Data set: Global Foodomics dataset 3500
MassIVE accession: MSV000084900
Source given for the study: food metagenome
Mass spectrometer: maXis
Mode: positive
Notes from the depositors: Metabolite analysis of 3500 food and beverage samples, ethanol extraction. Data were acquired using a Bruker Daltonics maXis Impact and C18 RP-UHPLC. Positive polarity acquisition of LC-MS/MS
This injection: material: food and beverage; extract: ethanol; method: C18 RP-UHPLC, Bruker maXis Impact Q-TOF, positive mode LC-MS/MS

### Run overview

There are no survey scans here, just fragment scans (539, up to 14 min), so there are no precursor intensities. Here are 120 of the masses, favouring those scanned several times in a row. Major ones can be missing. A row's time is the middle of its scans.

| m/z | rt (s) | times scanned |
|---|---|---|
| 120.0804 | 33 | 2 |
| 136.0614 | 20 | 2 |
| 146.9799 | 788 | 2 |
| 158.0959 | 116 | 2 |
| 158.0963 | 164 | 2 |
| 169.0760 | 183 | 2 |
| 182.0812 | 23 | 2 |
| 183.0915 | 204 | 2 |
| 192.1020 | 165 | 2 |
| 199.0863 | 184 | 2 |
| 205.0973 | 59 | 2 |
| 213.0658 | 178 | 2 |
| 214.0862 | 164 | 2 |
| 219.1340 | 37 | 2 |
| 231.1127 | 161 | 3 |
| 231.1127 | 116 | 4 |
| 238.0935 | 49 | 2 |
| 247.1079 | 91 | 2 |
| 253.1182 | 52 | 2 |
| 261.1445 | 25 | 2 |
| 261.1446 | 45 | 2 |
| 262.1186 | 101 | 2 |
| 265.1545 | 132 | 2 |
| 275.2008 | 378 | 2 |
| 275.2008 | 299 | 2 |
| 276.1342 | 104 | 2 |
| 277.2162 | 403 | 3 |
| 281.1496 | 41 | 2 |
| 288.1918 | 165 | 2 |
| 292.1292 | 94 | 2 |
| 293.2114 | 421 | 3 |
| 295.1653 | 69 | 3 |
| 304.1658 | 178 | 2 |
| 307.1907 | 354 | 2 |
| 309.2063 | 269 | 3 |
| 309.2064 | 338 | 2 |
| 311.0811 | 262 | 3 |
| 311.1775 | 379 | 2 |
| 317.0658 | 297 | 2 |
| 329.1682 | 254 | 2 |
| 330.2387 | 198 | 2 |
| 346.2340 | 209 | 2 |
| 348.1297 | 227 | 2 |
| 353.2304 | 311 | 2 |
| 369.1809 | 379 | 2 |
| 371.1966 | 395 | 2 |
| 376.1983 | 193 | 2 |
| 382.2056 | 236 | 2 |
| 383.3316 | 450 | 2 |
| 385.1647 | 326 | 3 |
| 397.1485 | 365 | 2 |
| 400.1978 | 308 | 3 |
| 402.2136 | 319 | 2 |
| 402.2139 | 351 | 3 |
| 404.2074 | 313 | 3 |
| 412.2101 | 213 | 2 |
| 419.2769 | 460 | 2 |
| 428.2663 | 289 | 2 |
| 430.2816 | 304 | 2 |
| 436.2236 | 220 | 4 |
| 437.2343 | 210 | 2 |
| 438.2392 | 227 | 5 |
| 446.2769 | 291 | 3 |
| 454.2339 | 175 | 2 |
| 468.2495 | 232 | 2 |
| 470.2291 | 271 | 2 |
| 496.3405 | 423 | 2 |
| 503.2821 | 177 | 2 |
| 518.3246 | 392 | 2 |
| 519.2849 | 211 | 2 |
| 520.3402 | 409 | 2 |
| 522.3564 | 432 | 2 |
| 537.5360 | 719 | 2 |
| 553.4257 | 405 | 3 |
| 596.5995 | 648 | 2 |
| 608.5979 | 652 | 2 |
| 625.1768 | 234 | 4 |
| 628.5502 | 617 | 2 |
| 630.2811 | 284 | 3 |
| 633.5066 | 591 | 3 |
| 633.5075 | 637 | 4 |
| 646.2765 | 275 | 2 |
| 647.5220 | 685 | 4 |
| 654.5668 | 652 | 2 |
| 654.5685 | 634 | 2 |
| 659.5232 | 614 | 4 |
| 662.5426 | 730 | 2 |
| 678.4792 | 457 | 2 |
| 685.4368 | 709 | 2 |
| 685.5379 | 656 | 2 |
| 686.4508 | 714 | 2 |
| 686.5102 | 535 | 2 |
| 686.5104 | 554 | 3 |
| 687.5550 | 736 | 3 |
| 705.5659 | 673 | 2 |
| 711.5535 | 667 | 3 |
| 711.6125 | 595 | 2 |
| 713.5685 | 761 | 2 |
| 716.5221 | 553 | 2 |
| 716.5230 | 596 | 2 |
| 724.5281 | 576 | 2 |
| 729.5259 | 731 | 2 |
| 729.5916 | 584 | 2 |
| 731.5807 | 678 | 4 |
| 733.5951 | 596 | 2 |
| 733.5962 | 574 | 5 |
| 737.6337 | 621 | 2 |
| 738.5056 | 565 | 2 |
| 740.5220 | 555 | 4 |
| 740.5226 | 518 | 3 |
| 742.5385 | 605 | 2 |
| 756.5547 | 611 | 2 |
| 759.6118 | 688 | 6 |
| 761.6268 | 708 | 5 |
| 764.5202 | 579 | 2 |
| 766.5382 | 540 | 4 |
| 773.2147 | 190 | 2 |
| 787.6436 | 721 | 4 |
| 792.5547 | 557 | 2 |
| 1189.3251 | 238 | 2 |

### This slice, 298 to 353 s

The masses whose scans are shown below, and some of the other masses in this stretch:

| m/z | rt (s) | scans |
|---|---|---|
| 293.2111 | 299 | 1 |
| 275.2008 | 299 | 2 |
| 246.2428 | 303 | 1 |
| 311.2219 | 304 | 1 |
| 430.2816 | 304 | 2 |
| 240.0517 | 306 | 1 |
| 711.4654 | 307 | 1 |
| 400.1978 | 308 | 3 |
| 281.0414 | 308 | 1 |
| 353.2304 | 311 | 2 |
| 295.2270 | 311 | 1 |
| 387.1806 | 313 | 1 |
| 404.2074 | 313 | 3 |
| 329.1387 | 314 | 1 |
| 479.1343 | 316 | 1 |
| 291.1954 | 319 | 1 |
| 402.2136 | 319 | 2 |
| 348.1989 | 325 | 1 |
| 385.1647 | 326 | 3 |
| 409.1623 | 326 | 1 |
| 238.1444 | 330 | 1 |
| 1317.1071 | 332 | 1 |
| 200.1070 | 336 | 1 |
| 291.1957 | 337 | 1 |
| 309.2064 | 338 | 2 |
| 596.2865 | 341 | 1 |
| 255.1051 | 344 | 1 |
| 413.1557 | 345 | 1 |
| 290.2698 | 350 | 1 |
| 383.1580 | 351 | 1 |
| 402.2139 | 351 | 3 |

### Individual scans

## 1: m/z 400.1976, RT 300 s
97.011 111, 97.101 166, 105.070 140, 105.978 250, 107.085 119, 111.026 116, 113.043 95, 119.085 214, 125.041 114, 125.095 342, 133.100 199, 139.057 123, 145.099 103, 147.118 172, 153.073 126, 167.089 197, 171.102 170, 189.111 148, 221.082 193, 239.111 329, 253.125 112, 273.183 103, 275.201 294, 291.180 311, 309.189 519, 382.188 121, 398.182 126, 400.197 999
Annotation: Ranked ion formulas (unconfirmed): C19H30NO8+ 0.76. If C19H30NO8+: peaks explained: 291.180 C14H27O6+, 275.201 C18H27O2+, 273.183 C18H25O2+, 239.111 C9H19O7+, 189.111 C9H17O4+, 171.102 C9H15O3+, 133.100 C10H13+, 125.095 C8H13O+, 119.085 C9H11+, 107.085 C8H11+, 105.978 CNO5+, 105.070 C8H9+, 97.101 C7H13+. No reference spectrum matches.

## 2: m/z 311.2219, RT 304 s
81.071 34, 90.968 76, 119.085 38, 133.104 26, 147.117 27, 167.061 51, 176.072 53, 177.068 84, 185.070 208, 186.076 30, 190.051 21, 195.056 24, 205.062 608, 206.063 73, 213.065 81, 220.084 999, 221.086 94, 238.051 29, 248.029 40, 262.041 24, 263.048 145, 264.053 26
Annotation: The ion is C18H31O4+. A better scan would help confirm this. Some main peaks are unassigned, so the spectrum may be mixed.

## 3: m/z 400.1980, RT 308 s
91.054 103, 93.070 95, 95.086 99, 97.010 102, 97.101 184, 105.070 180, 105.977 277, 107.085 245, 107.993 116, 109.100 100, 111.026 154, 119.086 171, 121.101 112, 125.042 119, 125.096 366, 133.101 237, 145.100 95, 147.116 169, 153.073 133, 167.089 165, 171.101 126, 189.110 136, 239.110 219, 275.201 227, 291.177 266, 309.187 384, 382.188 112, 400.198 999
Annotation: Mass differences fit H2O to 382.188. Small ions: 133.101 C10H13+, 121.101 C9H13+, 119.086 C9H11+, 109.100 C8H13+, 107.085 C8H11+, 105.070 C8H9+, 97.101 C7H13+, 95.086 C7H11+, 93.070 C7H9+, 91.054 C7H7+. Often a marker: 91.054 (benzyl or tropylium); isomers are possible. No formula scored well. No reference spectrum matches.

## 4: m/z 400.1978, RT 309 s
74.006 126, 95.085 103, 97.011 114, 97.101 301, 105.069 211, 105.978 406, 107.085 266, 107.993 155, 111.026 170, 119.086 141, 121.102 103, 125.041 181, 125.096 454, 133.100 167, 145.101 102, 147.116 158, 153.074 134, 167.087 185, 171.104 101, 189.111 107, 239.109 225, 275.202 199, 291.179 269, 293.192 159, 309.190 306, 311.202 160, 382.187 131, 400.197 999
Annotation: Mass differences fit H2O to 382.187. Small ions: 147.116 C11H15+, 145.101 C11H13+, 133.100 C10H13+, 125.096 C8H13O+, 119.086 C9H11+, 107.085 C8H11+, 97.101 C7H13+. No formula scored well. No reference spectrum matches.

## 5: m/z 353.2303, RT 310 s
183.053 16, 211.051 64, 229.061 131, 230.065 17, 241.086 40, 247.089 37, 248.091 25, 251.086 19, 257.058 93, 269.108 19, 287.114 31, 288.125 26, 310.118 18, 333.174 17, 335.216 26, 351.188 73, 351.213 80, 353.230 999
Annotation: Ion formula probably C18H34NaO5+. A better scan would help confirm this.

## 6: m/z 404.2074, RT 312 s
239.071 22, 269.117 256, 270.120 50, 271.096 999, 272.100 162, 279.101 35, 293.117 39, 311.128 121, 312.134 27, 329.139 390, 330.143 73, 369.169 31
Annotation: Likely formula C22H26O6 ([M+NH4]+, ion C22H30NO6+).
Peak assignments:
269.117: C17H17O3+
271.096: C16H15O4+
311.128: C19H19O4+
329.139: C19H21O5+ loss of C3H9NO

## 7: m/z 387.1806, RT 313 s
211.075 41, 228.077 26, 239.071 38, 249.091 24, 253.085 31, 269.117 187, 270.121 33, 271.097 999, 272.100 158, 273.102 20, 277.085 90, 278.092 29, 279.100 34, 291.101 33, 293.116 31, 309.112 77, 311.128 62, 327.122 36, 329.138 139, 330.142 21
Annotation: Appears at about the same time as scan 6, and the two masses fit one molecule, C22H26O6, as [M+NH4]+ there and [M+H]+ here. That would make the ion C22H27O6+.
Chance of each structure for C22H26O6 [M+H]+:
Porson, COc1c2cc(c(OC)c1OC)-c1cc(ccc1O)CC(O)C(=O)CCCC2, p=0.23
CCCCCC(=O)OC(CC=C(C)C)C1=CC(=O)c2c(O)ccc(O)c2C1=O, p=0.06
COc1ccc2cc1-c1cc(c(O)c(OC)c1OC)CCCCC(=O)C(O)C2, p=0.04
something else, p=0.67
Peak assignments:
211.075: C14H11O2+
269.117: C17H17O3+
271.097: C16H15O4+
309.112: C19H17O4+
311.128: C19H19O4+ loss of C3H8O2
329.138: C19H21O5+ loss of C3H6O

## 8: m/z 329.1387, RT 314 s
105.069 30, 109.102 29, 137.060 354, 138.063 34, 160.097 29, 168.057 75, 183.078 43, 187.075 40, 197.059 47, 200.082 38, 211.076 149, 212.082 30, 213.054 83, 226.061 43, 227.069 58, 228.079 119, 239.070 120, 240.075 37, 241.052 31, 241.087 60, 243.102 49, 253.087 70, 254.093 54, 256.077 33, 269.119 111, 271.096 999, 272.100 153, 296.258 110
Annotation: Likely formula C19H20O5 ([M+H]+, ion C19H21O5+).
Chance of each structure for C19H20O5 [M+H]+:
methyl 4-[2-methoxy-5-(3-oxobutyl)phenoxy]benzoate, COC(=O)c1ccc(Oc2cc(CCC(C)=O)ccc2OC)cc1, p=0.16
COc1ccc2c(c1)C(=O)CCc1cc(OC)c(OC)c(OC)c1-2, p=0.08
something else, p=0.76
Peak assignments:
137.060: C8H9O2+
187.075: C12H11O2+
197.059: C13H9O2+
213.054: C13H9O3+
239.070: C15H11O3+ loss of C4H10O2
271.096: C16H15O4+ loss of C3H6O

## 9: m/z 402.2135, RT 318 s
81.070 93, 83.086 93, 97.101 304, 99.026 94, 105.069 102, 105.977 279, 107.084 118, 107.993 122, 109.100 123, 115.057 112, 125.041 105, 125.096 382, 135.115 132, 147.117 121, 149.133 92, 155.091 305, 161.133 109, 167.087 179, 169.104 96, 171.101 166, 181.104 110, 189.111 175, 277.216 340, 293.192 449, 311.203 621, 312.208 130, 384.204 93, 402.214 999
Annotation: Small ions: 161.133 C12H17+, 125.096 C8H13O+, 109.100 C8H13+, 97.101 C7H13+, 83.086 C6H11+, 81.070 C6H9+. Ranked ion formulas (unconfirmed): C20H36NO3S2+ 0.09. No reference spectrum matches.

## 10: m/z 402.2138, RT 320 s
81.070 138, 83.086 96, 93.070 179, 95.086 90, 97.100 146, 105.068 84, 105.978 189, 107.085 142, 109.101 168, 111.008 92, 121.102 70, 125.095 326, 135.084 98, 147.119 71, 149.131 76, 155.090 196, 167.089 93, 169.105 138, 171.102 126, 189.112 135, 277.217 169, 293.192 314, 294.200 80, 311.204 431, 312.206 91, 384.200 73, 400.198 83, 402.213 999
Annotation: Small ions: 111.008 C5H3O3+, 109.101 C8H13+, 107.085 C8H11+, 97.100 C7H13+, 93.070 C7H9+, 83.086 C6H11+, 81.070 C6H9+. No formula scored well. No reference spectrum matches.

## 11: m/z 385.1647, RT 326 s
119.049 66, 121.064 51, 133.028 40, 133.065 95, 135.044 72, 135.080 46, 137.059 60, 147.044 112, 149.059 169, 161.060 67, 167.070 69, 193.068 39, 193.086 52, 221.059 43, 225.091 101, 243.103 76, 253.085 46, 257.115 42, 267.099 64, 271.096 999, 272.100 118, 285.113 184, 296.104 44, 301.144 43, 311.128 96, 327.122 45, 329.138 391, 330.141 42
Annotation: Ion formula probably C22H25O6+.
Chance of each structure for C22H24O6 [M+H]+:
CCCC=CC(=O)OC(CC=C(C)C)C1=CC(=O)c2c(O)ccc(O)c2C1=O, p=0.23
CCC=CCC(=O)OC(CC=C(C)C)C1=CC(=O)c2c(O)ccc(O)c2C1=O, p=0.13
something else, p=0.64
Peak assignments:
119.049: C8H7O+
121.064: C8H9O+
133.028: C8H5O2+
133.065: C9H9O+
135.044: C8H7O2+
135.080: C9H11O+
137.059: C8H9O2+
147.044: C9H7O2+
149.059: C9H9O2+
161.060: C10H9O2+
167.070: C9H11O3+
193.086: C11H13O3+
221.059: C15H9O2+
225.091: C15H13O2+
253.085: C16H13O3+
271.096: C16H15O4+
285.113: C17H17O4+
301.144: C18H21O4+ loss of C4H4O2
311.128: C19H19O4+ loss of C3H6O2
327.122: C19H19O5+ loss of C3H6O
329.138: C19H21O5+ loss of C3H4O

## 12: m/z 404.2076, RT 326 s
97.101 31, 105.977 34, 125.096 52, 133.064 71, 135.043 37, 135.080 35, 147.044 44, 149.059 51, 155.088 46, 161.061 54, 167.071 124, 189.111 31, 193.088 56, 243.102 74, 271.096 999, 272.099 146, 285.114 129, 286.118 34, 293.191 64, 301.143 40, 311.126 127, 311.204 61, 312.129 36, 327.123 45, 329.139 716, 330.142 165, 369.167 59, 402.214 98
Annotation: Small ions: 167.071 C9H11O3+, 125.096 C8H13O+. Ranked ion formulas (unconfirmed): C22H30NO6+ 0.46. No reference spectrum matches.

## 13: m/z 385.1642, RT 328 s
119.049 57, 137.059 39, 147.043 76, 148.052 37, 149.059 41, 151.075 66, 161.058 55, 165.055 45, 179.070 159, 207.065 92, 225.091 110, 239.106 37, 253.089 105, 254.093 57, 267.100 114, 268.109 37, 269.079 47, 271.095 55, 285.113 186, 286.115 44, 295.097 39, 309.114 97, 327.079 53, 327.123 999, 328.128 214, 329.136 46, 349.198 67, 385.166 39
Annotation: Ion formula probably C22H25O6+.
Chance of each structure for C22H24O6 [M+H]+:
prop-2-enyl (Z)-2,3-bis(3,4-dimethoxyphenyl)prop-2-enoate, C=CCOC(=O)C(=Cc1ccc(OC)c(OC)c1)c1ccc(OC)c(OC)c1, p=0.15
something else, p=0.85
Peak assignments:
119.049: C8H7O+
147.043: C9H7O2+
149.059: C9H9O2+
151.075: C9H11O2+
165.055: C9H9O3+
179.070: C10H11O3+
207.065: C11H11O4+
225.091: C15H13O2+
267.100: C17H15O3+
271.095: C16H15O4+
285.113: C17H17O4+
327.123: C19H19O5+ loss of C3H6O
329.136: C19H21O5+ loss of C3H4O
385.166: precursor

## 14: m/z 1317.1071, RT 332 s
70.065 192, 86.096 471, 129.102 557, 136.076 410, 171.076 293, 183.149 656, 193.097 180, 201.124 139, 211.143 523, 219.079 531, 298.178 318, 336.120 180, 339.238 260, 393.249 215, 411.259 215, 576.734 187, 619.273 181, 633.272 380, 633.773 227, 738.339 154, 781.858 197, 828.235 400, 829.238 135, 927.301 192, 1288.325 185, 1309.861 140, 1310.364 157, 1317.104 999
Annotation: Small ions: 171.076 C7H11N2O3+, 136.076 C8H10NO+, 86.096 C5H12N+, 70.065 C4H8N+. Often a marker: 136.076 (tyrosine immonium), 86.096 (leucine or isoleucine immonium), 70.065 (proline immonium); isomers are possible. No formula scored well. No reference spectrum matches.

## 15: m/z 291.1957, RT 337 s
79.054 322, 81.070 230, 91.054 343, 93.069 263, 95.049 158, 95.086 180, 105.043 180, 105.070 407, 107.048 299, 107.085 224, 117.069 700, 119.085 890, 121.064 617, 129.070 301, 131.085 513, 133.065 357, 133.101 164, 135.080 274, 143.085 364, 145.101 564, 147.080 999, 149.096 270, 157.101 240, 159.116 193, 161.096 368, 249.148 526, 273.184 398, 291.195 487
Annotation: Level 3: related to the [M+H]+ ion of Glechomafuran, Cc1coc2c1CC1OC1(C)CCC1OC1(C)C2, with +C3H6 (+42.0470 Da). That gives C18H26O3 ([M+H]+). The scaffold is a hypothesis.
Peak assignments:
79.054: C6H7+
81.070: C6H9+
91.054: C7H7+
93.069: C7H9+
95.049: C6H7O+
95.086: C7H11+
105.070: C8H9+
107.085: C8H11+
117.069: C9H9+
119.085: C9H11+
121.064: C8H9O+
129.070: C10H9+
131.085: C10H11+
133.065: C9H9O+
133.101: C10H13+
135.080: C9H11O+
143.085: C11H11+
145.101: C11H13+
147.080: C10H11O+
149.096: C10H13O+
157.101: C12H13+
159.116: C12H15+
161.096: C11H13O+
249.148: C15H21O3+ loss of C3H6
273.184: C18H25O2+ loss of H2O
291.195: precursor

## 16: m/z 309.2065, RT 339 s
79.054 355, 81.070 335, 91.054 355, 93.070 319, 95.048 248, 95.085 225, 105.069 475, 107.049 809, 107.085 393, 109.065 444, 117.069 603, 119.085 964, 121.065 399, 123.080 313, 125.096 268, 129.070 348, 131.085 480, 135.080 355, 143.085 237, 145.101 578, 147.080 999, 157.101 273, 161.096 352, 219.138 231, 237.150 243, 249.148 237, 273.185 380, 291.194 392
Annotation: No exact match. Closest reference: FA 18:4+1O, CCC=CCC1C(=O)C=CC1CCCCCCCC(=O)O ([M+H-H2O]+ 275.2006), shifted by +34.0055 (+H2O2). Ion formula C18H29O4+. Most simply two hydroxyls across a double bond, position undetermined. Treat the relationship as a lead only.
Peak assignments:
79.054: C6H7+
81.070: C6H9+
91.054: C7H7+
93.070: C7H9+
95.048: C6H7O+
95.085: C7H11+
105.069: C8H9+
107.049: C7H7O+
107.085: C8H11+
109.065: C7H9O+
117.069: C9H9+
119.085: C9H11+
121.065: C8H9O+
123.080: C8H11O+
129.070: C10H9+
131.085: C10H11+
135.080: C9H11O+
143.085: C11H11+
145.101: C11H13+
147.080: C10H11O+
157.101: C12H13+
161.096: C11H13O+
219.138: C14H19O2+ loss of C4H10O2
273.185: C18H25O2+ loss of 2 H2O
291.194: C18H27O3+ loss of H2O

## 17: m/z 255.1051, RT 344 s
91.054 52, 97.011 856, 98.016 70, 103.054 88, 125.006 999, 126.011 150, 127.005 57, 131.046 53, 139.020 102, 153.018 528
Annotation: Ion formula probably C13H19O3S+.
Peak assignments:
91.054: C7H7+
97.011: C5H5S+
103.054: C8H7+
125.006: C6H5OS+

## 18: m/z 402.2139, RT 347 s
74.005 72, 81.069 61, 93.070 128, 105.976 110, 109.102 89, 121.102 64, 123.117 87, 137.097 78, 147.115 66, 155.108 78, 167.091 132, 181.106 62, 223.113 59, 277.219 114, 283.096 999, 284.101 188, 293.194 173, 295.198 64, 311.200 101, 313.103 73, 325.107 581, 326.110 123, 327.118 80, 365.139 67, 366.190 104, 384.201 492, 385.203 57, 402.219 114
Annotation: Small ions: 123.117 C9H15+, 109.102 C8H13+, 93.070 C7H9+, 81.069 C6H9+. No formula scored well. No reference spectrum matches.

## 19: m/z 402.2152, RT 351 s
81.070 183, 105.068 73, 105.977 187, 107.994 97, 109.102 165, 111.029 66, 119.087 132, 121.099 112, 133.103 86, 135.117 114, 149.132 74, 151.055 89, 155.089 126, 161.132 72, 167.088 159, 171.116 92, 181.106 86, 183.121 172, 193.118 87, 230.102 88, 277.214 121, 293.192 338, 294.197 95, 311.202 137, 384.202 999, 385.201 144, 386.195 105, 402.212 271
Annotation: Small ions: 171.116 C13H15+, 161.132 C12H17+, 149.132 C11H17+, 135.117 C10H15+, 81.070 C6H9+. No formula scored well. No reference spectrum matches.

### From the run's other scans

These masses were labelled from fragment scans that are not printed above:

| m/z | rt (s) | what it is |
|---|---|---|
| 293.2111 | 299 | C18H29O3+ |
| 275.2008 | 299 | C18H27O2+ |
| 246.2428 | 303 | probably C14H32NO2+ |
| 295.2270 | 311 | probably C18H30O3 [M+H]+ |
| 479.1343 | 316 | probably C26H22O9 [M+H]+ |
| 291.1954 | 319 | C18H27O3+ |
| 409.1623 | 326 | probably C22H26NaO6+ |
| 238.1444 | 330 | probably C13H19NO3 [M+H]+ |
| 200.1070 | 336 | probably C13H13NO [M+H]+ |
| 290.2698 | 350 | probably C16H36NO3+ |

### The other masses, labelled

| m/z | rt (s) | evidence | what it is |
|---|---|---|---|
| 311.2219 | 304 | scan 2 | probably C18H31O4+ (the spectrum may be mixed) |
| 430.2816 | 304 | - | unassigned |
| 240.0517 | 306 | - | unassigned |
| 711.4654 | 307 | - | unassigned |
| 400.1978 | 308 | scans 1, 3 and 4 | unassigned |
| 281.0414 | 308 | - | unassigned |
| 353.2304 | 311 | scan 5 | tentatively C18H34NaO5+ |
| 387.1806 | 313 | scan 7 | probably C22H26O6 [M+H]+ |
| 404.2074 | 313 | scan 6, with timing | probably [M+NH4]+ of the molecule that gives 387.1806 (C22H26O6) |
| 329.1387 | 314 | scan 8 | probably C19H20O5 [M+H]+ |
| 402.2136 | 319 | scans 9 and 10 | unassigned |
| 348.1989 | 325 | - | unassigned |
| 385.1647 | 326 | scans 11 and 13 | tentatively C22H25O6+ |
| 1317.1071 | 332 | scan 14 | unassigned |
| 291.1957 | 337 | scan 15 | probably C18H26O3 [M+H]+ |
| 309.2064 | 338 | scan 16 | C18H29O4+ |
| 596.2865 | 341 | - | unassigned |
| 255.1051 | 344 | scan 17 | tentatively C13H19O3S+ |
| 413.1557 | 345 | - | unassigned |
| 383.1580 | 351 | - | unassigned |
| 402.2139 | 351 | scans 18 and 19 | unassigned |

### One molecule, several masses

- At 313 s, 2 masses probably come from one molecule, C22H26O6: 387.1806 [M+H]+ and 404.2074 [M+NH4]+.